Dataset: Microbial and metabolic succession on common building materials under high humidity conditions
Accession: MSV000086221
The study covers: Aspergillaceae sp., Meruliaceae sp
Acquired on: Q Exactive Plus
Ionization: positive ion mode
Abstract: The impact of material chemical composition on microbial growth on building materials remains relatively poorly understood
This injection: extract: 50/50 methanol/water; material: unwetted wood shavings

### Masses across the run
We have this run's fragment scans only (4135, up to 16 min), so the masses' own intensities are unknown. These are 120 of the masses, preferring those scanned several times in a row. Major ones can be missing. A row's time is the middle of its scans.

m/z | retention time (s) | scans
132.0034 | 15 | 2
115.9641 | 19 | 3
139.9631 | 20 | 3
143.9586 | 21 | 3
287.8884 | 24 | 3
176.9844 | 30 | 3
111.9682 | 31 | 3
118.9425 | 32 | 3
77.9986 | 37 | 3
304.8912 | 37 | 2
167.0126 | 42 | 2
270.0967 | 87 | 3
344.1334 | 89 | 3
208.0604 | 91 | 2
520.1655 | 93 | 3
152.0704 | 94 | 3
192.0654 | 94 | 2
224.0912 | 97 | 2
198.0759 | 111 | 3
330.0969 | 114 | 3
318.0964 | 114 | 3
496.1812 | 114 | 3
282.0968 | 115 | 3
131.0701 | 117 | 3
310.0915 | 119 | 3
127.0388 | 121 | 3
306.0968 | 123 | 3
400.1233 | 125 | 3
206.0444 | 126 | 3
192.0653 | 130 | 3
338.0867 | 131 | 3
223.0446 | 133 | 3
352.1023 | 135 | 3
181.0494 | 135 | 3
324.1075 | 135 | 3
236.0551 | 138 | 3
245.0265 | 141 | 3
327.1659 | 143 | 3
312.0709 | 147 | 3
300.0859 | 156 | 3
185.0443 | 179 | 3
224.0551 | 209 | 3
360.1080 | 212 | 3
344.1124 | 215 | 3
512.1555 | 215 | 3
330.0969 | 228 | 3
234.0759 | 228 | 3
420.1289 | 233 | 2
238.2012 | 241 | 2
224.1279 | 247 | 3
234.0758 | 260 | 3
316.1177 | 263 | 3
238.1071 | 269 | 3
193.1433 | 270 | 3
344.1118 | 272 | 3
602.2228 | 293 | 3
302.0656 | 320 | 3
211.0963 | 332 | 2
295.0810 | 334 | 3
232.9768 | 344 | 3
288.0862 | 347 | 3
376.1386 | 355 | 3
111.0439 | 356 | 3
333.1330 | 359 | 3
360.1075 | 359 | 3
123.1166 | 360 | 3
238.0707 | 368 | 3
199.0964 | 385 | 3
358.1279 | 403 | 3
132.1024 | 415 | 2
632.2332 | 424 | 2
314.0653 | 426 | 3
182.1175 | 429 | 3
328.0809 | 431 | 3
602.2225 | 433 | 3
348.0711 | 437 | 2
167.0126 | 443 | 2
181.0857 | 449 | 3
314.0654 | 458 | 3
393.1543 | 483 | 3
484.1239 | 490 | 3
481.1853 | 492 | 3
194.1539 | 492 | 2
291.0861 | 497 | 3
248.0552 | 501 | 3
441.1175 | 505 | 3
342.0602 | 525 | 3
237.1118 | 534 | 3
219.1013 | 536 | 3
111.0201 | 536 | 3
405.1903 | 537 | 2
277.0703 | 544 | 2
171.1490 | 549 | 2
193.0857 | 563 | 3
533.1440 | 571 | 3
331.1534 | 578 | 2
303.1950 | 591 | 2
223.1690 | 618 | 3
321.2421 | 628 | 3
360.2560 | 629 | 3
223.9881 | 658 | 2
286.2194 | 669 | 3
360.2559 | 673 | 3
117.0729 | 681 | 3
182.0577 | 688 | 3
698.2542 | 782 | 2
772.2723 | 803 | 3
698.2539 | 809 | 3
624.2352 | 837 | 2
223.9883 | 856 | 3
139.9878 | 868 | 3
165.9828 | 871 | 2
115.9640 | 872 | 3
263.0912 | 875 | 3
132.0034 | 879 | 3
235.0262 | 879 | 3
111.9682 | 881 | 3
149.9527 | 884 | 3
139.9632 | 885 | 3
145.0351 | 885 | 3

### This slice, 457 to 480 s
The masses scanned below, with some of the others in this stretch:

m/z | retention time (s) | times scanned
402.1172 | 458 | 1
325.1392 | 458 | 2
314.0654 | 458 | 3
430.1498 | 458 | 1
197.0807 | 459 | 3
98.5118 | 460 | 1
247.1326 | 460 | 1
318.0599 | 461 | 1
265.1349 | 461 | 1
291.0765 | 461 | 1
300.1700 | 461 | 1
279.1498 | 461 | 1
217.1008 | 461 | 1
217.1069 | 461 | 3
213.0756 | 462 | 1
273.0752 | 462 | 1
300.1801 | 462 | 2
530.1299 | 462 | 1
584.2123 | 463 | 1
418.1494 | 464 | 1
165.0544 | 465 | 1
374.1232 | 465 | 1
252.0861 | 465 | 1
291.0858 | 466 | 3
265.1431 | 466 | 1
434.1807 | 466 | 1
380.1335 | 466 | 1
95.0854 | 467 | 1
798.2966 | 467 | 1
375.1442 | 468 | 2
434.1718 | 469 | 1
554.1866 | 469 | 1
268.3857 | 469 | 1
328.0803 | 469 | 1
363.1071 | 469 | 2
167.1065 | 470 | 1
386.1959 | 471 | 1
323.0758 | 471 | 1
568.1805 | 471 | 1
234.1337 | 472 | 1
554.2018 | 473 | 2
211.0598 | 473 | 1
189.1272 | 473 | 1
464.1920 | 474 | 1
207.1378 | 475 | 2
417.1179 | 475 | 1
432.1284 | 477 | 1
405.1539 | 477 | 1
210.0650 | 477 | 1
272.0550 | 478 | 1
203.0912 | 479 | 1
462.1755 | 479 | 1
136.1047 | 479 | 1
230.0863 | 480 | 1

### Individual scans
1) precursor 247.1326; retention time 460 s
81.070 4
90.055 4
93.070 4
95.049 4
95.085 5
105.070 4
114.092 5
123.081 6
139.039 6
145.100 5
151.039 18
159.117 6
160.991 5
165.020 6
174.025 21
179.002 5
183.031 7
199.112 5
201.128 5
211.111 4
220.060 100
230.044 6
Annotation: Ion formula C15H19O3+; adduct and structure open. Much of the strong signal is not assigned to this ion.

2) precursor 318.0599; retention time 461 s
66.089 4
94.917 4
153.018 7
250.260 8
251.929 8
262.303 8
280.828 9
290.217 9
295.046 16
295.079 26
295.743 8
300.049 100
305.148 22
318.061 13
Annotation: Mass differences fit H2O to 300.049. Tentative formulas, best first: C15H12NO7+ 0.48.

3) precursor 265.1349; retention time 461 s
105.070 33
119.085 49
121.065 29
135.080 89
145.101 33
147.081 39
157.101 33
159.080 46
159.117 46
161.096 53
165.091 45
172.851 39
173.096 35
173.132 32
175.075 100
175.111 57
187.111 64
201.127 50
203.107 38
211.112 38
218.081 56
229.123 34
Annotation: Small ions: 173.132 C13H17+, 159.117 C12H15+, 157.101 C12H13+, 145.101 C11H13+, 135.080 C9H11O+, 121.065 C8H9O+, 119.085 C9H11+, 105.070 C8H9+. Tentative formulas, best first: C15H22O2P+ 0.09.

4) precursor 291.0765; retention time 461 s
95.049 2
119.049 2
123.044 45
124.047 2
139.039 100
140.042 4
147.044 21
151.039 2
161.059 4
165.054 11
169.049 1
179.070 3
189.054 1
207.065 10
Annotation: Small ions: 139.039 C7H7O3+, 123.044 C7H7O2+. Tentative formulas, best first: C15H16O4P+ 0.41.

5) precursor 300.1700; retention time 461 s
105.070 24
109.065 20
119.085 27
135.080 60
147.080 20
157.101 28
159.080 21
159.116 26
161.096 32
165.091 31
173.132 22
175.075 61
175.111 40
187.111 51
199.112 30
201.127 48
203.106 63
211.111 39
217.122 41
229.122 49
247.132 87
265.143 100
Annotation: Small ions: 173.132 C13H17+, 159.116 C12H15+, 157.101 C12H13+, 135.080 C9H11O+, 119.085 C9H11+, 109.065 C7H9O+, 105.070 C8H9+.

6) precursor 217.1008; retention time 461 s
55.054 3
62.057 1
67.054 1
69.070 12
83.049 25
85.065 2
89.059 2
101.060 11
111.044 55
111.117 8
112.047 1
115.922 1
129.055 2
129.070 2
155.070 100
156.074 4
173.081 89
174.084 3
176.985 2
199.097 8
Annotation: Small ions: 111.117 C8H15+, 111.044 C6H7O2+, 101.060 C5H9O2+, 83.049 C5H7O+, 69.070 C5H9+.

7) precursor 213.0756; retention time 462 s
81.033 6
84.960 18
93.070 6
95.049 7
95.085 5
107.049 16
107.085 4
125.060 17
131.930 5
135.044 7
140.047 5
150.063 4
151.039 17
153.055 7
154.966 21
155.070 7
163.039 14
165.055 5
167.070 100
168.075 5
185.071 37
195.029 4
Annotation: Mass differences fit CH2O2 to 167.070. Small ions: 155.070 C8H11O3+, 153.055 C8H9O3+, 125.060 C7H9O2+, 107.049 C7H7O+, 95.085 C7H11+, 95.049 C6H7O+, 93.070 C7H9+, 81.033 C5H5O+.

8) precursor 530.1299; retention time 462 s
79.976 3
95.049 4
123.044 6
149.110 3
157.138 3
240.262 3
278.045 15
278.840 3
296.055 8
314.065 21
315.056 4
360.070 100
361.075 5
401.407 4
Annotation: Tentative formulas, best first: C25H24NO12+ 0.59. If right, neutral C25H20O12, [M+NH4]+. If C25H24NO12+: assigned product ions: 360.070 C17H14NO8+, 314.065 C16H12NO6+, 296.055 C16H10NO5+, 123.044 C7H7O2+.

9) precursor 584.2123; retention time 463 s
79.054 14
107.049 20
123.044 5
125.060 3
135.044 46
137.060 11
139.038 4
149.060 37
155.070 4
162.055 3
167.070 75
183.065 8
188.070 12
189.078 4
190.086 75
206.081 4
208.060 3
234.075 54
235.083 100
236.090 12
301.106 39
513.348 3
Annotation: Tentative formulas, best first: C30H34NO11+ 0.71. If C30H34NO11+: fragment formulas: 301.106 C17H17O5+, 234.075 C12H12NO4+, 206.081 C11H12NO3+, 190.086 C11H12NO2+, 188.070 C11H10NO2+, 183.065 C9H11O4+, 167.070 C9H11O3+, 149.060 C9H9O2+, 137.060 C8H9O2+, 135.044 C8H7O2+, 123.044 C7H7O2+, 107.049 C7H7O+, 79.054 C6H7+.

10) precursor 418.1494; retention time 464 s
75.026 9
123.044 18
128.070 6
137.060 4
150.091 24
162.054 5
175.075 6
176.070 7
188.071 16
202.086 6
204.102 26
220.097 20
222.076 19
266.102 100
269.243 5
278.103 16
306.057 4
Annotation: Ion formula C21H24NO8+; adduct and structure open. Estimated probability 0.96. Likely class: Flavonoids.
Peak formulas, by exact mass:
  123.044 = C7H7O2+
  128.070 = C6H10NO2+
  137.060 = C8H9O2+
  150.091 = C9H12NO+
  162.054 = C9H8NO2+
  175.075 = C11H11O2+
  176.070 = C10H10NO2+
  188.071 = C11H10NO2+
  202.086 = C12H12NO2+
  204.102 = C12H14NO2+
  220.097 = C12H14NO3+ (C9H10O5 lost)
  222.076 = C11H12NO4+ (C10H12O4 lost)
  266.102 = C13H16NO5+ (C8H8O3 lost)
  278.103 = C14H16NO5+ (C7H8O3 lost)

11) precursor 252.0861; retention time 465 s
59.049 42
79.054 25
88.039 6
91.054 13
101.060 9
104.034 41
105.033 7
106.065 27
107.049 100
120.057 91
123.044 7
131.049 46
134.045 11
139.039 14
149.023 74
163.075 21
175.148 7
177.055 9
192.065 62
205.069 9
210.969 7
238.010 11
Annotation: Ion formula C12H14NO5+; adduct and structure open. Estimated probability 0.97.
Peak formulas, by exact mass:
  59.049 = C3H7O+ (C9H7NO4 lost)
  79.054 = C6H7+ (C6H7NO5 lost)
  88.039 = C3H6NO2+ (C9H8O3 lost)
  91.054 = C7H7+ (C5H7NO5 lost)
  101.060 = C5H9O2+ (C7H5NO3 lost)
  104.034 = C3H6NO3+ (C9H8O2 lost)
  105.033 = C7H5O+ (C5H9NO4 lost)
  106.065 = C7H8N+ (C5H6O5 lost)
  107.049 = C7H7O+ (C5H7NO4 lost)
  120.057 = C8H8O+•
  123.044 = C7H7O2+ (C5H7NO3 lost)
  131.049 = C9H7O+ (C3H7NO4 lost)
  134.045 = C4H8NO4+ (C8H6O lost)
  139.039 = C7H7O3+ (C5H7NO2 lost)
  149.023 = C8H5O3+ (C4H9NO2 lost)
  163.075 = C10H11O2+ (C2H3NO3 lost)
  177.055 = C10H9O3+ (C2H5NO2 lost)
  192.065 = C10H10NO3+ (C2H4O2 lost)

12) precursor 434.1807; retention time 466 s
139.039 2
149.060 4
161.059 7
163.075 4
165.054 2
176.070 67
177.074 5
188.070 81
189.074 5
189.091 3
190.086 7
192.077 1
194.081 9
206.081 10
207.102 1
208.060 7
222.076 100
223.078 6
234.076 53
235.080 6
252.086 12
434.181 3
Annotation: Best ion formula, uncertain: C22H28NO8+. Estimated probability 0.76.
Peak formulas, by exact mass:
  149.060 = C9H9O2+
  161.059 = C10H9O2+
  163.075 = C10H11O2+
  176.070 = C10H10NO2+
  188.070 = C11H10NO2+
  190.086 = C11H12NO2+
  194.081 = C10H12NO3+
  206.081 = C11H12NO3+
  208.060 = C10H10NO4+
  222.076 = C11H12NO4+
  234.076 = C12H12NO4+
  252.086 = C12H14NO5+ (C10H14O3 lost)
  434.181 = C22H28NO8+ precursor

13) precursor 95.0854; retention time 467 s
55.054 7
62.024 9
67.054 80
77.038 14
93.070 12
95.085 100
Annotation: Ion formula C7H11+; adduct and structure open. Estimated probability 0.99.
Peak formulas, by exact mass:
  55.054 = C4H7+ (C3H4 lost)
  67.054 = C5H7+ (C2H4 lost)
  95.085 = C7H11+ precursor

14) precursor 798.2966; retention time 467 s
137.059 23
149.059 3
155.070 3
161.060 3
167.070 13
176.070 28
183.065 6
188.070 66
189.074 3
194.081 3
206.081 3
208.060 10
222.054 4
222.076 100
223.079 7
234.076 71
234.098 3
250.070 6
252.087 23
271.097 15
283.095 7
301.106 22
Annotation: Best ion formula, uncertain: C40H48NO16+. Estimated probability 0.58.
Peak formulas, by exact mass:
  137.059 = C8H9O2+
  167.070 = C9H11O3+
  176.070 = C10H10NO2+
  183.065 = C9H11O4+
  188.070 = C11H10NO2+
  208.060 = C10H10NO4+
  222.076 = C11H12NO4+
  234.076 = C12H12NO4+
  250.070 = C12H12NO5+
  252.087 = C12H14NO5+
  271.097 = C16H15O4+
  283.095 = C17H15O4+
  301.106 = C17H17O5+

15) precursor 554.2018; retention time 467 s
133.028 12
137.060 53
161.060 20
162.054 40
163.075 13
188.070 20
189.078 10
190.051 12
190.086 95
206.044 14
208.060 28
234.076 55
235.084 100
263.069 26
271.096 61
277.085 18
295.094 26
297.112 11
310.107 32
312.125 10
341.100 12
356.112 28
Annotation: Likely formula C29H31NO10 ([M+H]+, ion C29H32NO10+). This scan alone may not settle the call. Estimated probability 0.85.
Peak formulas, by exact mass:
  133.028 = C8H5O2+
  137.060 = C8H9O2+
  161.060 = C10H9O2+
  162.054 = C9H8NO2+
  163.075 = C10H11O2+
  188.070 = C11H10NO2+
  189.078 = C11H11NO2+•
  190.051 = C10H8NO3+
  190.086 = C11H12NO2+
  206.044 = C10H8NO4+
  208.060 = C10H10NO4+
  234.076 = C12H12NO4+
  235.084 = C12H13NO4+•
  263.069 = C17H11O3+
  271.096 = C16H15O4+
  277.085 = C18H13O3+
  297.112 = C18H17O4+
  310.107 = C18H16NO4+
  341.100 = C19H17O6+
  356.112 = C19H18NO6+ (C10H14O4 lost)

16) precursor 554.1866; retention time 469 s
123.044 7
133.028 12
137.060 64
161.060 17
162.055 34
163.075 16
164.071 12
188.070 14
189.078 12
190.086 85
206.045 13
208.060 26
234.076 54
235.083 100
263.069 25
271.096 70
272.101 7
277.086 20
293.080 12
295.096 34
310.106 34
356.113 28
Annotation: Best ion formula, uncertain: C25H32NO13+. Estimated probability 0.89.
Peak formulas, by exact mass:
  123.044 = C7H7O2+
  133.028 = C8H5O2+
  137.060 = C8H9O2+
  161.060 = C10H9O2+
  162.055 = C9H8NO2+
  163.075 = C10H11O2+
  164.071 = C9H10NO2+
  188.070 = C11H10NO2+
  189.078 = C11H11NO2+•
  190.086 = C11H12NO2+
  206.045 = C10H8NO4+
  208.060 = C10H10NO4+
  234.076 = C12H12NO4+
  235.083 = C12H13NO4+•
  271.096 = C16H15O4+
  277.086 = C18H13O3+
  293.080 = C18H13O4+
  295.096 = C18H15O4+
  310.106 = C18H16NO4+
  356.113 = C19H18NO6+ (C6H14O7 lost)

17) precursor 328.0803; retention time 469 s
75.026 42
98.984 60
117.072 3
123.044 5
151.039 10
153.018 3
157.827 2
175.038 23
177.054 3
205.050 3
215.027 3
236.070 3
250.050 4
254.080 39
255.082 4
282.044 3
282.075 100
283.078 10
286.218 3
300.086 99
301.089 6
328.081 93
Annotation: Likely formula C17H13NO6 ([M+H]+, ion C17H14NO6+). Estimated probability 0.85.
Candidates for C17H13NO6 [M+H]+, with the chance of each:
  O=C(O)c1cc2cc(O)c(O)cc2c(Cc2ccc(O)c(O)c2)n1, p=0.23
  O=C(O)c1cc(Cc2ccc(O)c(O)c2)c2cc(O)c(O)cc2n1, p=0.03
  not listed, p=0.74
Peak formulas, by exact mass:
  123.044 = C7H7O2+
  151.039 = C8H7O3+ (C9H7NO3 lost)
  175.038 = C10H7O3+ (C7H7NO3 lost)
  250.050 = C15H8NO3+ (C2H6O3 lost)
  254.080 = C15H12NO3+ (C2H2O3 lost)
  282.075 = C16H12NO4+ (CH2O2 lost)
  300.086 = C16H14NO5+ (CO lost)
  328.081 = C17H14NO6+ precursor

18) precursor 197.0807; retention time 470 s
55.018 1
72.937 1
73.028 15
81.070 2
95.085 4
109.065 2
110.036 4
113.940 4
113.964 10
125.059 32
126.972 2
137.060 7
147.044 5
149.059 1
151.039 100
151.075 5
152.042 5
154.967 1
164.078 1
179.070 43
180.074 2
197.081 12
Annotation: Ion formula C10H13O4+; adduct and structure open. Estimated probability 1.00.
Peak formulas, by exact mass:
  73.028 = C3H5O2+ (C7H8O2 lost)
  125.059 = C7H9O2+ (C3H4O2 lost)
  137.060 = C8H9O2+ (C2H4O2 lost)
  147.044 = C9H7O2+
  151.039 = C8H7O3+ (C2H6O lost)
  151.075 = C9H11O2+ (CH2O2 lost)
  179.070 = C10H11O3+ (H2O lost)
  197.081 = C10H13O4+ precursor

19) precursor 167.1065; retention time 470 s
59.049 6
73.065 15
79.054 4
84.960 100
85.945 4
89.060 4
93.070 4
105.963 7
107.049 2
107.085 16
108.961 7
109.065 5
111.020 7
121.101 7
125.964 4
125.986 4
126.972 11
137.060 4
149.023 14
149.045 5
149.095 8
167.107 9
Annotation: Likely formula C10H14O2 ([M+H]+, ion C10H15O2+). Much of the strong signal is not assigned to this ion.

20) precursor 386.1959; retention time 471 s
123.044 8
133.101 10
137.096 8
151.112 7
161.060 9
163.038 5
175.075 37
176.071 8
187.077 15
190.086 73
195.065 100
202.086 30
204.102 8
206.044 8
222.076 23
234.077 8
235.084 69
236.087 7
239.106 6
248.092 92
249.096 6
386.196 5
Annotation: Best ion formula, uncertain: C22H28NO5+. Estimated probability 0.64.
Peak formulas, by exact mass:
  123.044 = C7H7O2+
  133.101 = C10H13+
  137.096 = C9H13O+
  151.112 = C10H15O+
  161.060 = C10H9O2+
  163.038 = C9H7O3+
  175.075 = C11H11O2+
  176.071 = C10H10NO2+
  190.086 = C11H12NO2+ (C11H16O3 lost)
  195.065 = C10H11O4+ (C12H17NO lost)
  202.086 = C12H12NO2+ (C10H16O3 lost)
  204.102 = C12H14NO2+ (C10H14O3 lost)
  206.044 = C10H8NO4+ (C12H20O lost)
  222.076 = C11H12NO4+ (C11H16O lost)
  234.077 = C12H12NO4+ (C10H16O lost)
  235.084 = C12H13NO4+•
  239.106 = C16H15O2+ (C6H13NO3 lost)
  248.092 = C13H14NO4+ (C9H14O lost)
  386.196 = C22H28NO5+ precursor

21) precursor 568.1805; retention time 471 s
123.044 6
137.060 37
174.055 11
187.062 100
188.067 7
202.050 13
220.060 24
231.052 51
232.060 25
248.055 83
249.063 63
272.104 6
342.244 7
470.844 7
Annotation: Tentative formulas, best first: C29H30NO11+ 0.69. If C29H30NO11+: assigned product ions: 248.055 C12H10NO5+, 232.060 C12H10NO4+, 220.060 C11H10NO4+, 202.050 C11H8NO3+, 174.055 C10H8NO2+, 137.060 C8H9O2+, 123.044 C7H7O2+.

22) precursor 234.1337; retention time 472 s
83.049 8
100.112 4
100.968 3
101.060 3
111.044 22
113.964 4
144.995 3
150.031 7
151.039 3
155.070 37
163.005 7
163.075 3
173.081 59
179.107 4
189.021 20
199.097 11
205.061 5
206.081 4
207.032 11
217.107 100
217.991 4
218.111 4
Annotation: Ion formula C10H20NO5+; adduct and structure open. Estimated probability 1.00.
Peak formulas, by exact mass:
  83.049 = C5H7O+ (C5H13NO4 lost)
  111.044 = C6H7O2+
  155.070 = C8H11O3+
  173.081 = C8H13O4+ (C2H7NO lost)
  199.097 = C10H15O4+ (H2O + NH3 lost)
  217.107 = C10H17O5+ (NH3 lost)

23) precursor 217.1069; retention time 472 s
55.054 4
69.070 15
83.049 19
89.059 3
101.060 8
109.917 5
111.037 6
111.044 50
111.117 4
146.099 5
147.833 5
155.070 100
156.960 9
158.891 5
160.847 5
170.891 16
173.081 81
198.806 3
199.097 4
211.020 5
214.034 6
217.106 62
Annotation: Ion formula C10H17O5+; adduct and structure open. Estimated probability 0.93.
Peak formulas, by exact mass:
  69.070 = C5H9+ (C5H8O5 lost)
  83.049 = C5H7O+ (C5H10O4 lost)
  101.060 = C5H9O2+ (C5H8O3 lost)
  111.044 = C6H7O2+ (C4H10O3 lost)
  155.070 = C8H11O3+ (C2H6O2 lost)
  173.081 = C8H13O4+ (C2H4O lost)
  199.097 = C10H15O4+ (H2O lost)
  217.106 = C10H17O5+ precursor

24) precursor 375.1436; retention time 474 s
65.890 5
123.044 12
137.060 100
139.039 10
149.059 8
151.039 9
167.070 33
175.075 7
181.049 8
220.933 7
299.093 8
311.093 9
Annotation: Likely formula C20H22O7 ([M+H]+, ion C20H23O7+). Estimated probability 0.97.
Peak formulas, by exact mass:
  123.044 = C7H7O2+
  137.060 = C8H9O2+
  139.039 = C7H7O3+
  149.059 = C9H9O2+
  151.039 = C8H7O3+
  167.070 = C9H11O3+
  175.075 = C11H11O2+
  181.049 = C9H9O4+ (C11H14O3 lost)

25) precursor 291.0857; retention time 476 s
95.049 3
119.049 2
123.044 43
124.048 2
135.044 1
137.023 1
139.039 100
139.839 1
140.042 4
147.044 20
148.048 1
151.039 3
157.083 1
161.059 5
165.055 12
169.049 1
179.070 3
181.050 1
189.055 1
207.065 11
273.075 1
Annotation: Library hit: epicatechin; C15H14O6; [M+H]+; Oc1cc(O)c2c(c1)OC(c1ccc(O)c(O)c1)C(O)C2. Ambiguous: 3`,4,4`,5,7-Pentahydroxyflavan (Oc1cc(O)c2c(c1)OC(c1ccc(O)c(O)c1)CC2O) fits too. Compound class: Flavonoids.
Peak formulas, by exact mass:
  95.049 = C6H7O+ (C9H8O5 lost)
  119.049 = C8H7O+ (C7H8O5 lost)
  123.044 = C7H7O2+ (C8H8O4 lost)
  135.044 = C8H7O2+ (C7H8O4 lost)
  139.039 = C7H7O3+ (C8H8O3 lost)
  147.044 = C9H7O2+ (C6H8O4 lost)
  151.039 = C8H7O3+ (C7H8O3 lost)
  161.059 = C10H9O2+ (C5H6O4 lost)
  165.055 = C9H9O3+ (C6H6O3 lost)
  169.049 = C8H9O4+ (C7H6O2 lost)
  179.070 = C10H11O3+ (C5H4O3 lost)
  181.050 = C9H9O4+ (C6H6O2 lost)
  189.055 = C11H9O3+ (C4H6O3 lost)
  207.065 = C11H11O4+ (C4H4O2 lost)

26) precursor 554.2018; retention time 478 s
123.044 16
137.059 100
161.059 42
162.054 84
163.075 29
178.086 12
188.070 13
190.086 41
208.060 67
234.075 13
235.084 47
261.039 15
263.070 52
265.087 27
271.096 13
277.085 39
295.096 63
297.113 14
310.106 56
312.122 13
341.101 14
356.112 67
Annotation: Likely formula C29H31NO10 ([M+H]+, ion C29H32NO10+). Estimated probability 0.96.
Peak formulas, by exact mass:
  123.044 = C7H7O2+
  137.059 = C8H9O2+
  161.059 = C10H9O2+
  162.054 = C9H8NO2+
  163.075 = C10H11O2+
  178.086 = C10H12NO2+
  188.070 = C11H10NO2+
  190.086 = C11H12NO2+
  208.060 = C10H10NO4+
  235.084 = C12H13NO4+•
  261.039 = C13H9O6+
  263.070 = C17H11O3+
  265.087 = C17H13O3+
  271.096 = C16H15O4+
  277.085 = C18H13O3+
  295.096 = C18H15O4+
  297.113 = C18H17O4+
  310.106 = C18H16NO4+
  312.122 = C18H18NO4+
  341.101 = C19H17O6+
  356.112 = C19H18NO6+ (C10H14O4 lost)

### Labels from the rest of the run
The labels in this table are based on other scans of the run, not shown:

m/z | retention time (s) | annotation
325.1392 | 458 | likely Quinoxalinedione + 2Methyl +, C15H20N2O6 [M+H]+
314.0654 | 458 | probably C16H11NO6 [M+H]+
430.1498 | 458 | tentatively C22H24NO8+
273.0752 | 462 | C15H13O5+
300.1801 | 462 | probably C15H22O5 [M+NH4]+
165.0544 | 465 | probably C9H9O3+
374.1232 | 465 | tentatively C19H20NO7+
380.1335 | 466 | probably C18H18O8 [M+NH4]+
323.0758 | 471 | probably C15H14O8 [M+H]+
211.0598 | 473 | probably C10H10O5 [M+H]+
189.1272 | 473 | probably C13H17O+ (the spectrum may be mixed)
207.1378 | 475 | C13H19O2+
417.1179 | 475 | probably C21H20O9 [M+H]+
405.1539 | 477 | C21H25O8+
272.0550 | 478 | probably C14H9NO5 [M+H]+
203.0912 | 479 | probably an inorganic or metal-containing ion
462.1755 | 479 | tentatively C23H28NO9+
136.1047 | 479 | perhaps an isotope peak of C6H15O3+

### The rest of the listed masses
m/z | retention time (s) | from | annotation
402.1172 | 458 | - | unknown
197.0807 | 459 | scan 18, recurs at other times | C10H13O4+ (perhaps background, or a peak's tail)
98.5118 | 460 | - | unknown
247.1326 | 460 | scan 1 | probably C15H19O3+ (the spectrum may be mixed)
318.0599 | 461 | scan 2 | unknown
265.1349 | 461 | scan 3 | unknown
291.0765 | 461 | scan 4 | unknown
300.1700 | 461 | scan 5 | unknown
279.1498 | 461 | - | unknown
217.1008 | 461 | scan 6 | unknown
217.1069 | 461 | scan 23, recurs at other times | C10H17O5+ (perhaps background, or a peak's tail)
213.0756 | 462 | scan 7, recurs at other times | unknown (perhaps background, or a peak's tail)
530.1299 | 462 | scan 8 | unknown
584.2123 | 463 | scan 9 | unknown
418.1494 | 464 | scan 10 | C21H24NO8+
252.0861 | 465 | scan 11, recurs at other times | C12H14NO5+ (perhaps background, or a peak's tail)
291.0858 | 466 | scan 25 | putatively epicatechin or an isomer, C15H14O6 [M+H]+
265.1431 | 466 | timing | probably [M+H-H2O]+ of the molecule that gives 300.1801 (C15H22O5)
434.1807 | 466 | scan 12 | tentatively C22H28NO8+
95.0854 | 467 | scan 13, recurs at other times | C7H11+ (perhaps background, or a peak's tail)
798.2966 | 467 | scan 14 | tentatively C40H48NO16+
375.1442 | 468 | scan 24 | probably C20H22O7 [M+H]+
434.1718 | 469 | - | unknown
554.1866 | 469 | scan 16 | tentatively C25H32NO13+
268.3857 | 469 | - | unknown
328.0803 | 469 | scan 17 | probably C17H13NO6 [M+H]+
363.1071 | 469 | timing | probably [M+H]+ of the molecule that gives 380.1335 (C18H18O8)
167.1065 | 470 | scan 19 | probably C10H14O2 [M+H]+ (the spectrum may be mixed)
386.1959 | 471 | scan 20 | tentatively C22H28NO5+
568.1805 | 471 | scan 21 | unknown
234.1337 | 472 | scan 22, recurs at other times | C10H20NO5+ (perhaps background, or a peak's tail)
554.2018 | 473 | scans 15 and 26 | probably C29H31NO10 [M+H]+
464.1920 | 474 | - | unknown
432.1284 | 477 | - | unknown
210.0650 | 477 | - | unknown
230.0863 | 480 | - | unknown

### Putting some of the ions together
- At 462 s, 2 masses probably come from one molecule, C15H22O5: 300.1801 [M+NH4]+ and 265.1431 [M+H-H2O]+.
- At 466 s, 2 masses probably come from one molecule, C18H18O8: 380.1335 [M+NH4]+ and 363.1071 [M+H]+.